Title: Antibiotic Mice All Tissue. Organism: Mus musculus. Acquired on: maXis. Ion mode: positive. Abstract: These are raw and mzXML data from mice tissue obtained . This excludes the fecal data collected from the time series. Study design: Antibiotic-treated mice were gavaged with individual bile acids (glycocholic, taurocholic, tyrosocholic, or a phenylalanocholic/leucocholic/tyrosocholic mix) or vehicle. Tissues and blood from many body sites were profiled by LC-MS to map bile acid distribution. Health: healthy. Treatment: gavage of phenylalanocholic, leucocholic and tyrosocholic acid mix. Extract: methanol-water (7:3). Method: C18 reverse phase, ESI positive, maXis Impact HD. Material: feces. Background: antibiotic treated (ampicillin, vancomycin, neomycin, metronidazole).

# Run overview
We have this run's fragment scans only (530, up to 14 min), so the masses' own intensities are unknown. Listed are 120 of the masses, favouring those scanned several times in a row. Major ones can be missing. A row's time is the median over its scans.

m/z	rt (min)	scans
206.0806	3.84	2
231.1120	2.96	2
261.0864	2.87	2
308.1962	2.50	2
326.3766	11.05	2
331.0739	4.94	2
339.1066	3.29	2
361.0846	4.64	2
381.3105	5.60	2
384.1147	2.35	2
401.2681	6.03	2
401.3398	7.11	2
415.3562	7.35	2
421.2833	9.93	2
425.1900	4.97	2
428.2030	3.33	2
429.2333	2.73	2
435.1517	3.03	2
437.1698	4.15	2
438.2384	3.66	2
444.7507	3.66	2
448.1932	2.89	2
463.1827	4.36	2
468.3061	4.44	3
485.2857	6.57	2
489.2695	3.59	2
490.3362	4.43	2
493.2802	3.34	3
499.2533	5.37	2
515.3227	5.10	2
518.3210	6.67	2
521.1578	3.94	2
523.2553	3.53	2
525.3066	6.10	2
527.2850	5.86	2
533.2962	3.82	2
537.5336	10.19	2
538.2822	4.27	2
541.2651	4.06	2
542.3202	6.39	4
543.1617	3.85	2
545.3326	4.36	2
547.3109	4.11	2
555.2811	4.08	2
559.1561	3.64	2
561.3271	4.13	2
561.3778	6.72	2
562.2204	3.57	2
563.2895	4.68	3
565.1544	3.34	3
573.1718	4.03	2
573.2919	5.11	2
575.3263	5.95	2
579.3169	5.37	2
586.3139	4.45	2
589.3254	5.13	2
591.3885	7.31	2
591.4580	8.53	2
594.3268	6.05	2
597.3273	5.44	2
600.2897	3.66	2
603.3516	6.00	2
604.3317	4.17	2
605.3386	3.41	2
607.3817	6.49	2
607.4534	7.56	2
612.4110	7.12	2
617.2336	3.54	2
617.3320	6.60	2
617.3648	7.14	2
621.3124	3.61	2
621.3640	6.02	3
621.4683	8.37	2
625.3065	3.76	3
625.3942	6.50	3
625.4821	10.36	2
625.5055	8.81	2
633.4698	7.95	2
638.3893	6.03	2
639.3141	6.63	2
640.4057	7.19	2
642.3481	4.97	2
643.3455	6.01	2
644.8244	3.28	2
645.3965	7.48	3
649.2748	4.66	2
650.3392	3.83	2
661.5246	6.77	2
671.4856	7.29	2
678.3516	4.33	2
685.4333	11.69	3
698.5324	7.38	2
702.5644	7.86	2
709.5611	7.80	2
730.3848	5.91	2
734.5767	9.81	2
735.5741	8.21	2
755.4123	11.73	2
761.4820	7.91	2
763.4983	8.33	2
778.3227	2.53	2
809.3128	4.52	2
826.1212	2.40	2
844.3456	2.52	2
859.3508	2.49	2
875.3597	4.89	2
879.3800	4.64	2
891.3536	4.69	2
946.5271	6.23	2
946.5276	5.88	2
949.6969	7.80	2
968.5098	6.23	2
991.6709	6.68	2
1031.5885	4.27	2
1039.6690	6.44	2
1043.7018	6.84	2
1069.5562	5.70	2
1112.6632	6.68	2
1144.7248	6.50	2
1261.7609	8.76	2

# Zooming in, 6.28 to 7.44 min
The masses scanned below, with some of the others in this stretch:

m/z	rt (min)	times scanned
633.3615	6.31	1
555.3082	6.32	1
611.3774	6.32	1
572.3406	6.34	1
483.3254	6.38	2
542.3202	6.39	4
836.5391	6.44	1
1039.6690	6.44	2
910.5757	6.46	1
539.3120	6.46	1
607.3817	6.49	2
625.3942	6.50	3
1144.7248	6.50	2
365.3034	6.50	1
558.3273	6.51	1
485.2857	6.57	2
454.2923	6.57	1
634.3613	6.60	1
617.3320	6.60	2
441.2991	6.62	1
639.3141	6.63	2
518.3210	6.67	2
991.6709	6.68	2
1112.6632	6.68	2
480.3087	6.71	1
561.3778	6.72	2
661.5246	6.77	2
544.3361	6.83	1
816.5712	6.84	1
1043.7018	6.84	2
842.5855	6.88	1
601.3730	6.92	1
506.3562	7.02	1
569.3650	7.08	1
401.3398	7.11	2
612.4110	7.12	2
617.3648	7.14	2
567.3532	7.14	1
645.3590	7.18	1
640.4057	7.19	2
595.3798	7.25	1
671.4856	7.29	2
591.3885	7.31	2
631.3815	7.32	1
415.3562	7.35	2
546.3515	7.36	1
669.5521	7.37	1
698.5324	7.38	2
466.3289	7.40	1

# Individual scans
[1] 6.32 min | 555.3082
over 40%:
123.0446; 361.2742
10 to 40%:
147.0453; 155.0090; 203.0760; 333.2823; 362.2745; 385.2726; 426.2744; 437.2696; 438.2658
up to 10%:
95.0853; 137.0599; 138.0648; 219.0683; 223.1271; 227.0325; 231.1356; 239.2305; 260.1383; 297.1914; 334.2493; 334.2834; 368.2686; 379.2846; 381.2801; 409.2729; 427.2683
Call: Low-mass fragments fit 137.0599 C8H9O2+, 123.0446 C7H7O2+, 95.0853 C7H11+. Formula: undetermined. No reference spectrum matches.

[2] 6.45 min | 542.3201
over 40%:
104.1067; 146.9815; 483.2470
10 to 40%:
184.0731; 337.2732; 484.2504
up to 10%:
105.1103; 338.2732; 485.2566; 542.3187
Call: Ion C26H50NNaO7P+, likely [M+Na]+ of C26H50NO7P; structure open. (p = 0.98). Likely class: Glycerophospholipids.
Peaks: 542.3187 = C26H50NNaO7P+ precursor; 483.2470 = C23H41NaO7P+ loss of C3H9N; 337.2732 = C21H37O3+; 146.9815 = C2H5NaO4P+; 104.1067 = C5H14NO+

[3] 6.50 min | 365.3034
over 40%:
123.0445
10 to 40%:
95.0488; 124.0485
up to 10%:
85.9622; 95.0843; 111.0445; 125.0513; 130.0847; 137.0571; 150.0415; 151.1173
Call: Best ion formula, uncertain: C23H41O3+. May be an in-source fragment. (p = 0.60).
Peaks: 123.0445 = C7H7O2+; 111.0445 = C6H7O2+; 95.0488 = C6H7O+

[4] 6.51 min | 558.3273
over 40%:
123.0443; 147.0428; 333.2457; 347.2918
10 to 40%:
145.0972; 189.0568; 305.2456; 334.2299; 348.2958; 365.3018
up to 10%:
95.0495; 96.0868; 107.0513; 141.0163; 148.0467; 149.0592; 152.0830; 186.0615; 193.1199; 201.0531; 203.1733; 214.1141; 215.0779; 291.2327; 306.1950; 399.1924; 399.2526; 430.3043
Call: Low-mass fragments fit 123.0443 C7H7O2+, 95.0495 C6H7O+. Formula: undetermined. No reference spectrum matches.

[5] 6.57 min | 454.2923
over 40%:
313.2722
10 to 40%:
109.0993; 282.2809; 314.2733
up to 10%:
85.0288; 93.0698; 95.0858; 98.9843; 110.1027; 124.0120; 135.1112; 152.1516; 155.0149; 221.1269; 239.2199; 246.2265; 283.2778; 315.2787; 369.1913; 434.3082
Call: Lipid: LPE 16:0 (C21H44NO7P, [M+H]+).
Peaks: 313.2722 = C19H37O3+ loss of C2H8NO4P; 98.9843 = H4O4P+; 95.0858 = C7H11+; 85.0288 = C4H5O2+

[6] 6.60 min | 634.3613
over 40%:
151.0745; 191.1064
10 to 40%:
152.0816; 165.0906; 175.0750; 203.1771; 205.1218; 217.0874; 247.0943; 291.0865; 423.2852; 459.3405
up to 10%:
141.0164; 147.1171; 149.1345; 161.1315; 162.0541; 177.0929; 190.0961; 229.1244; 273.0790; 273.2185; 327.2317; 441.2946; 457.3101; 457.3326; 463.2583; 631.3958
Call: Ion C34H52NO10+, likely [M+NH4]+ of C34H48O10; structure open. (p = 0.94).
Peaks: 457.3101 = C32H41O2+; 327.2317 = C22H31O2+; 291.0865 = C15H15O6+; 217.0874 = C16H11N+•; 205.1218 = C13H17O2+; 191.1064 = C12H15O2+; 175.0750 = C11H11O2+; 165.0906 = C10H13O2+; 162.0541 = C9H8NO2+; 161.1315 = C12H17+; 151.0745 = C9H11O2+; 147.1171 = C11H15+

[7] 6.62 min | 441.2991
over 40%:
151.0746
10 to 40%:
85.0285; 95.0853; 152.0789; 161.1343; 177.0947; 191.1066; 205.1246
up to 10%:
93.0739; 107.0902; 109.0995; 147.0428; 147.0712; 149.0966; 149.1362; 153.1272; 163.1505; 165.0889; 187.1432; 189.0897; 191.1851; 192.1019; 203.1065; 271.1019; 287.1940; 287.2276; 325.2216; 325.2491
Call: Ion formula C28H41O4+; adduct and structure open. (p = 0.95). Likely class: Prenol lipids.
Peaks: 203.1065 = C13H15O2+; 191.1066 = C12H15O2+; 189.0897 = C12H13O2+; 153.1272 = C10H17O+; 151.0746 = C9H11O2+; 149.0966 = C10H13O+; 147.0428 = C9H7O2+; 95.0853 = C7H11+; 85.0285 = C4H5O2+
Chance of each structure for C28H40O4 [M+H]+: 13'-carboxy-gamma-tocotrienol, CC(=CCCC(C)=CCCC1(C)CCc2cc(O)c(C)c(C)c2O1)CCC=C(C)C(=O)O 16%; CC(=CCCC(C)=CCCC1(C)CCc2c(C)c(O)cc(C)c2O1)CCC=C(C)C(=O)O 13%; other 71%

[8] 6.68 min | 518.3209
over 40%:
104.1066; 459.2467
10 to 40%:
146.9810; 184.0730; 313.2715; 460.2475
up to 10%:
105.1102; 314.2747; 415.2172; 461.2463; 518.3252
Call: Tentative: LPC 16:0 (C24H50NO7P, [M+Na]+). The spectrum gives chain length, not branching or attachment site. Compound class: lysophosphatidylcholine.
Peaks: 518.3252 = C24H50NNaO7P+ precursor; 459.2467 = C21H41NaO7P+ loss of C3H9N; 313.2715 = C19H37O3+; 146.9810 = C2H5NaO4P+; 104.1066 = C5H14NO+

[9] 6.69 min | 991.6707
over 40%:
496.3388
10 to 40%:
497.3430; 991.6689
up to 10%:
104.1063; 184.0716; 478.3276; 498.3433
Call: Elutes with scan 8, and together they fit one molecule, C24H50NO7P, as [M+Na]+ there and [2M+H]+ here. The ion is then C48H101N2O14P2+.
Peaks: 991.6689 = C48H101N2O14P2+ precursor; 104.1063 = C5H14NO+

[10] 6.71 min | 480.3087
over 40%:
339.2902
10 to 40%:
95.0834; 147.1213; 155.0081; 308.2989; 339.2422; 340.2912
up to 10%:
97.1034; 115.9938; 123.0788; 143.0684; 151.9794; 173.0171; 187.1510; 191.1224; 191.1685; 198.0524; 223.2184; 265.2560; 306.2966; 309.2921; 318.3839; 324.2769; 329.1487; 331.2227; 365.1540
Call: [M+H]+ of LPE 18:1, C23H46NO7P (rule-based lipid annotation).
Peaks: 339.2902 = C21H39O3+ loss of C2H8NO4P; 198.0524 = C5H13NO5P+

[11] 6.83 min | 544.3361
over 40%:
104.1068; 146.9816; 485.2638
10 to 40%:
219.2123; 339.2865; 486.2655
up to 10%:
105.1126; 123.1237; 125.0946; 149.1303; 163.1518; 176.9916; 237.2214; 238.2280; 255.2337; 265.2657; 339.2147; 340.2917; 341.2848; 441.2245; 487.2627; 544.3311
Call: Ion formula C26H52NNaO7P+; adduct and structure open. (p = 1.00). Likely class: Glycerophospholipids.
Peaks: 544.3311 = C26H52NNaO7P+ precursor; 485.2638 = C23H43NaO7P+ loss of C3H9N; 339.2865 = C19H40NaO3+; 237.2214 = C16H29O+; 176.9916 = C3H7NaO5P+; 146.9816 = C2H5NaO4P+; 104.1068 = C5H14NO+

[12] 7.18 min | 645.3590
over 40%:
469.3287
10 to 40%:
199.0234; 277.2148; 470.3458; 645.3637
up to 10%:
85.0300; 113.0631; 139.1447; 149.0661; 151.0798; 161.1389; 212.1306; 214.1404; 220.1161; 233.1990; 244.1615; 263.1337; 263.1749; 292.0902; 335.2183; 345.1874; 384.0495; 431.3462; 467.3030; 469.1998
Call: Best ion formula, uncertain: C34H54NaO10+. A better scan would help confirm this. (p = 0.82).
Peaks: 645.3637 = C34H54NaO10+ precursor; 469.3287 = C28H46NaO4+ loss of C6H8O6; 431.3462 = C26H48NaO3+; 345.1874 = C15H30NaO7+; 335.2183 = C18H32NaO4+; 277.2148 = C18H29O2+; 199.0234 = C8H7O6+

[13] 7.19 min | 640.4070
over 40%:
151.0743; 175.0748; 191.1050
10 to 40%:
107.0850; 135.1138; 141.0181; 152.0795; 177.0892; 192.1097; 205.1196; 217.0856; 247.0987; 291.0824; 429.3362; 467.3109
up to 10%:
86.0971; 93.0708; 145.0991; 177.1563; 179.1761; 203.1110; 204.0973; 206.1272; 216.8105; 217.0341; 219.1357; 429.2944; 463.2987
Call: Best ion formula, uncertain: C34H58NO10+. This ion alone may not settle the call. (p = 0.60).
Peaks: 429.3362 = C28H45O3+; 247.0987 = C17H13NO+•; 217.0856 = C13H13O3+; 217.0341 = C8H9O7+; 175.0748 = C11H11O2+; 151.0743 = C9H11O2+; 141.0181 = C6H5O4+; 107.0850 = C8H11+

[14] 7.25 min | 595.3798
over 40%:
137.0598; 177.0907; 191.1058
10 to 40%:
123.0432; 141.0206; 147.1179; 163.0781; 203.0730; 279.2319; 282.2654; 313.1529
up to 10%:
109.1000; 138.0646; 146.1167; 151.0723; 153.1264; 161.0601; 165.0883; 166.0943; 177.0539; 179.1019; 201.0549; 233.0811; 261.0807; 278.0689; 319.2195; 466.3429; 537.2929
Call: Best ion formula, uncertain: C37H55O4S+. (p = 0.52).
Peaks: 279.2319 = C18H31O2+; 233.0811 = C13H13O4+; 203.0730 = C9H15O3S+; 201.0549 = C12H9O3+; 191.1058 = C12H15O2+; 177.0907 = C11H13O2+; 177.0539 = C10H9O3+; 163.0781 = C7H15O2S+; 161.0601 = C10H9O2+; 153.1264 = C10H17O+; 141.0206 = C3H9O4S+; 137.0598 = C8H9O2+; 123.0432 = C7H7O2+; 109.1000 = C8H13+

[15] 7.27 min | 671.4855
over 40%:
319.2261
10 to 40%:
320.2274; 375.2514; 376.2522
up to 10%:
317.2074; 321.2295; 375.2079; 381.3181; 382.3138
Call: Best ion formula, uncertain: C39H68NaO7+.
Peaks: 319.2261 = C20H31O3+

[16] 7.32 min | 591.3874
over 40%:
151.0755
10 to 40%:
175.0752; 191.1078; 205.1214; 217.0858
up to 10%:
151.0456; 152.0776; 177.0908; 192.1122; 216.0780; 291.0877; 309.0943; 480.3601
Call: Ion formula C34H55O8+; adduct and structure open. (p = 0.95). Likely class: Prenol lipids.
Peaks: 217.0858 = C13H13O3+; 205.1214 = C13H17O2+; 177.0908 = C11H13O2+; 175.0752 = C11H11O2+; 151.0755 = C9H11O2+

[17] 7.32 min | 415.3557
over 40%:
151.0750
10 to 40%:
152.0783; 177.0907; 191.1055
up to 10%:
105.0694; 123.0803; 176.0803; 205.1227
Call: Best ion formula, uncertain: C28H47O2+. (p = 0.87). Likely class: Prenol lipids.
Peaks: 205.1227 = C13H17O2+; 191.1055 = C12H15O2+; 177.0907 = C11H13O2+; 151.0750 = C9H11O2+; 123.0803 = C8H11O+
Chance of each structure for C28H46O2 [M+H]+: CC(C)=CCCC(C)CCCC(C)CCCC1(C)CCc2cc(O)c(C)c(C)c2O1 28%; CC(C)=CCCC(C)CCCC(C)CCCC1(C)CCc2c(C)c(O)cc(C)c2O1 13%; other 59%

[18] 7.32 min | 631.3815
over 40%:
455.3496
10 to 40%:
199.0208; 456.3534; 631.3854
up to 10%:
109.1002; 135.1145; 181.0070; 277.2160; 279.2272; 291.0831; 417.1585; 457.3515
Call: Ion C34H56NaO9+, likely [M+Na]+ of C34H56O9; structure open. (p = 0.81).
Peaks: 631.3854 = C34H56NaO9+ precursor; 279.2272 = C16H32NaO2+; 199.0208 = C6H8NaO6+

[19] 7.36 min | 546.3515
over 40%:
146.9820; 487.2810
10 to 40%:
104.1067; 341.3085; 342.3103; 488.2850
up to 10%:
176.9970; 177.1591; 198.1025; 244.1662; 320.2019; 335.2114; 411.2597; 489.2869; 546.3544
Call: Level 3: C26H54NO7P | [M+Na]+ | LPC 18:0 or isomer. Class: lysophosphatidylcholine.
Peaks: 546.3544 = C26H54NNaO7P+ precursor; 487.2810 = C23H45NaO7P+ loss of C3H9N; 341.3085 = C24H39N+•; 146.9820 = C2H5NaO4P+; 104.1067 = C5H14NO+

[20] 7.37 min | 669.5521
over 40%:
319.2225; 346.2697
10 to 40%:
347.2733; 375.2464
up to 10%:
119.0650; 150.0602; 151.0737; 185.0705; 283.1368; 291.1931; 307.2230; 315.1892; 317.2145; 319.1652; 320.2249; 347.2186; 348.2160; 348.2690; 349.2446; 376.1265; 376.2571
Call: Best ion formula, uncertain: C40H74N2NaO4+. A better scan would help confirm this. (p = 0.86).
Peaks: 348.2690 = C25H34N+; 348.2160 = C20H30NO4+; 346.2697 = C20H37NNaO2+; 319.2225 = C18H32NaO3+; 185.0705 = C11H9N2O+

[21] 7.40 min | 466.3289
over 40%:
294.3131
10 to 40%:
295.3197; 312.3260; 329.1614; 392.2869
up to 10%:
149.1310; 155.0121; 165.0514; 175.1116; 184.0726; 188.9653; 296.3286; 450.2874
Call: C23H48NO6P, seen as [M+H]+: LPE O-18:1. Double-bond position and branching are not determined. Compound class: ether lysophosphatidylethanolamine.
Peaks: 312.3260 = C20H42NO+ loss of C3H7O5P

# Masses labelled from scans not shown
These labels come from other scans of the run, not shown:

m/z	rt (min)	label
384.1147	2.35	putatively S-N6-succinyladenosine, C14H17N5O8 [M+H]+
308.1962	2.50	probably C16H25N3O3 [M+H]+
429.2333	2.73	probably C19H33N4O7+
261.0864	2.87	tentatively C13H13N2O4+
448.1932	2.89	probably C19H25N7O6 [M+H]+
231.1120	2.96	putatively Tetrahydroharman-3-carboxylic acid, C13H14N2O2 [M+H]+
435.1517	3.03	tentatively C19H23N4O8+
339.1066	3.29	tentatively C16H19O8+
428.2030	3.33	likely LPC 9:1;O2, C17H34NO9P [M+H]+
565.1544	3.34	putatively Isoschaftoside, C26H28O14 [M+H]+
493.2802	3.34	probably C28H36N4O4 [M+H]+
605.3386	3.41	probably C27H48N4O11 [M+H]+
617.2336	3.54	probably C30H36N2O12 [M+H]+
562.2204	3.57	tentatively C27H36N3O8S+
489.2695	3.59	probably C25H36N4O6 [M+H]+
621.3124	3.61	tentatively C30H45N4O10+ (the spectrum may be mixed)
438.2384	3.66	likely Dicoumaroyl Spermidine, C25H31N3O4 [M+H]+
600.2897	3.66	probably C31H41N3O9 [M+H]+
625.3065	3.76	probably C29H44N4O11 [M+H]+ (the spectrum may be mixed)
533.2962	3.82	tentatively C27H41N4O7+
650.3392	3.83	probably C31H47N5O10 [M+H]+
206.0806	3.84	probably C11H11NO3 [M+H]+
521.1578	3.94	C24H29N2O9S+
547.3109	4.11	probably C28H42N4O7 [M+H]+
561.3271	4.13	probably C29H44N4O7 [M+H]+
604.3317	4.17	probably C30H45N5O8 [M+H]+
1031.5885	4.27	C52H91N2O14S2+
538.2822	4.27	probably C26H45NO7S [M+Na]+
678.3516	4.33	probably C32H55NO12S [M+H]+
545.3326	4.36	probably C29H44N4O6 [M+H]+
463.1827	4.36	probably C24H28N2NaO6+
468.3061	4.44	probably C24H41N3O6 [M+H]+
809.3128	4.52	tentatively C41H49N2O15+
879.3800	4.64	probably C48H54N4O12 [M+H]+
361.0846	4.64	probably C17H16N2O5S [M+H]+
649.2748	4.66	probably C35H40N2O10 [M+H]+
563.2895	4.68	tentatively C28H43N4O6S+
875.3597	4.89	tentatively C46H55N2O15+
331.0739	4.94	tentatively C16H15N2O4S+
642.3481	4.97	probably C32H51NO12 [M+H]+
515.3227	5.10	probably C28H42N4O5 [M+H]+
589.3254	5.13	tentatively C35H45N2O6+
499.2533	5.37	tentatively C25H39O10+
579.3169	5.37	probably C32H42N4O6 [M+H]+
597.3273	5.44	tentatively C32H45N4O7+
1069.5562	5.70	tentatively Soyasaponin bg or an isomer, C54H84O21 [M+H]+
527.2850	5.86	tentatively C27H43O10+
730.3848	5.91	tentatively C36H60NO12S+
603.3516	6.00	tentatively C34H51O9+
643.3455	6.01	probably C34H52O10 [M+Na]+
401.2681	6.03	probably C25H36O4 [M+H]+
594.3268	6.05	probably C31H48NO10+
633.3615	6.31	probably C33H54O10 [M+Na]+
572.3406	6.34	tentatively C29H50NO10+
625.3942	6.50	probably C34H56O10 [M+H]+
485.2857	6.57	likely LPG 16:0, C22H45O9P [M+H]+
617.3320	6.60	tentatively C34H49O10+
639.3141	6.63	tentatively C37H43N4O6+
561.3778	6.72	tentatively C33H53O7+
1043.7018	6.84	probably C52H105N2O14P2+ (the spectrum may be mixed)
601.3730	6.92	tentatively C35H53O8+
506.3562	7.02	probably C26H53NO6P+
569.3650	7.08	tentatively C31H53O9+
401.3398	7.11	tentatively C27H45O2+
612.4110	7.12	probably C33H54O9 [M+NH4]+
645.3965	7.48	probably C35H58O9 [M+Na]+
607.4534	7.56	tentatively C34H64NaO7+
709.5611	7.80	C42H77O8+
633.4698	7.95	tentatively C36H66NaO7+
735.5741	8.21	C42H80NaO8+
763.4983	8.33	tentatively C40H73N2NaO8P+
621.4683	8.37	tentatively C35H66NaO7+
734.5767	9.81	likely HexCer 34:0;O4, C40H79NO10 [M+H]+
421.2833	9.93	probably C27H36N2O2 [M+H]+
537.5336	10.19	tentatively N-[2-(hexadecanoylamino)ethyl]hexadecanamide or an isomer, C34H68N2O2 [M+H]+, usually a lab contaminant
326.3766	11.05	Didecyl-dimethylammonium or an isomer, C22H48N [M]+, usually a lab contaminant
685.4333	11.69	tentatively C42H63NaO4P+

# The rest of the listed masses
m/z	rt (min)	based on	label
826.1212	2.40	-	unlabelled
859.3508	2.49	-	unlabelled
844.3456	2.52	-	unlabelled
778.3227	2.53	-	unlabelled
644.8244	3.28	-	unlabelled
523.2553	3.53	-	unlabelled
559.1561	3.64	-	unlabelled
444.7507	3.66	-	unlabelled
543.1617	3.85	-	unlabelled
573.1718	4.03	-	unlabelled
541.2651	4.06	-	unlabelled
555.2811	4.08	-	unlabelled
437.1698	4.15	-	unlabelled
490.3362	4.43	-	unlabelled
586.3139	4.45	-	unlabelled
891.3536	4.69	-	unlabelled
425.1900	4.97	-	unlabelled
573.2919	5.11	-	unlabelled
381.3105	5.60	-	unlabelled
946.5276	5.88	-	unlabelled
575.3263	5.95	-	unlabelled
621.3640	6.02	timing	probably [M+H]+ of the molecule that gives 643.3455 (C34H52O10)
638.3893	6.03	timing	probably [M+NH4]+ of the molecule that gives 643.3455 (C34H52O10)
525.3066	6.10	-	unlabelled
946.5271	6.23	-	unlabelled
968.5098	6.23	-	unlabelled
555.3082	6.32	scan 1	unlabelled
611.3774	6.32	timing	probably [M+H]+ of the molecule that gives 633.3615 (C33H54O10)
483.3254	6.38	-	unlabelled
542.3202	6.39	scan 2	probably C26H50NO7P [M+Na]+
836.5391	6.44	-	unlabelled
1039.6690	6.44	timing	probably [2M+H]+ of the molecule that gives 542.3202 (C26H50NO7P)
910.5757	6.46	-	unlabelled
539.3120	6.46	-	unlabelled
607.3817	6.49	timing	probably [M+H-H2O]+ of the molecule that gives 625.3942 (C34H56O10)
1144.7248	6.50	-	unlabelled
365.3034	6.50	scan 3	tentatively C23H41O3+
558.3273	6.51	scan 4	unlabelled
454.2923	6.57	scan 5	LPE 16:0, C21H44NO7P [M+H]+
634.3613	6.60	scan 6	probably C34H48O10 [M+NH4]+
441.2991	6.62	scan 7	C28H41O4+
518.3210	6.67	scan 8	tentatively LPC 16:0 or an isomer, C24H50NO7P [M+Na]+
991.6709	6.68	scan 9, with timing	probably [2M+H]+ of the molecule that gives 518.3210 (tentatively LPC 16:0 or an isomer)
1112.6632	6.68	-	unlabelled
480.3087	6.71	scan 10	LPE 18:1, C23H46NO7P [M+H]+
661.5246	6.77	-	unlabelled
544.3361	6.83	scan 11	C26H52NNaO7P+
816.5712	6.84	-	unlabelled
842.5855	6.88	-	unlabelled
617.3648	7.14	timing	probably [M+Na]+ of the molecule that gives 612.4110 (C33H54O9)
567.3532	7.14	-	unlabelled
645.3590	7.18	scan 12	tentatively C34H54NaO10+
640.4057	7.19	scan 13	tentatively C34H58NO10+
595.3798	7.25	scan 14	tentatively C37H55O4S+
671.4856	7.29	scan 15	tentatively C39H68NaO7+
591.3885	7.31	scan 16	C34H55O8+
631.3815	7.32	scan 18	probably C34H56O9 [M+Na]+
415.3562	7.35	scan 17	tentatively C28H47O2+
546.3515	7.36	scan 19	tentatively LPC 18:0 or an isomer, C26H54NO7P [M+Na]+
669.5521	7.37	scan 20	tentatively C40H74N2NaO4+
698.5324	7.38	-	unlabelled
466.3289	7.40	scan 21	putatively LPE O-18:1, C23H48NO6P [M+H]+
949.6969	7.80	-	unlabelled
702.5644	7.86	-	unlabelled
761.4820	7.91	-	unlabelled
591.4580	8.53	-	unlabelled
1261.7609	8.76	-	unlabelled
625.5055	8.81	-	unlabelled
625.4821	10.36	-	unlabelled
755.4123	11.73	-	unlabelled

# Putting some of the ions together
- At 6.01 min, 3 masses probably come from one molecule, C34H52O10: 643.3455 [M+Na]+, 621.3640 [M+H]+ and 638.3893 [M+NH4]+.
- At 6.31 min, 2 masses probably come from one molecule, C33H54O10: 633.3615 [M+Na]+ and 611.3774 [M+H]+.
- At 6.39 min, 2 masses probably come from one molecule, C26H50NO7P: 542.3202 [M+Na]+ and 1039.6690 [2M+H]+.
- At 6.50 min, 2 masses probably come from one molecule, C34H56O10: 625.3942 [M+H]+ and 607.3817 [M+H-H2O]+.
- At 6.67 min, 2 masses probably come from one molecule, tentatively LPC 16:0 or an isomer (C24H50NO7P): 518.3210 [M+Na]+ and 991.6709 [2M+H]+.
- At 7.12 min, 2 masses probably come from one molecule, C33H54O9: 612.4110 [M+NH4]+ and 617.3648 [M+Na]+.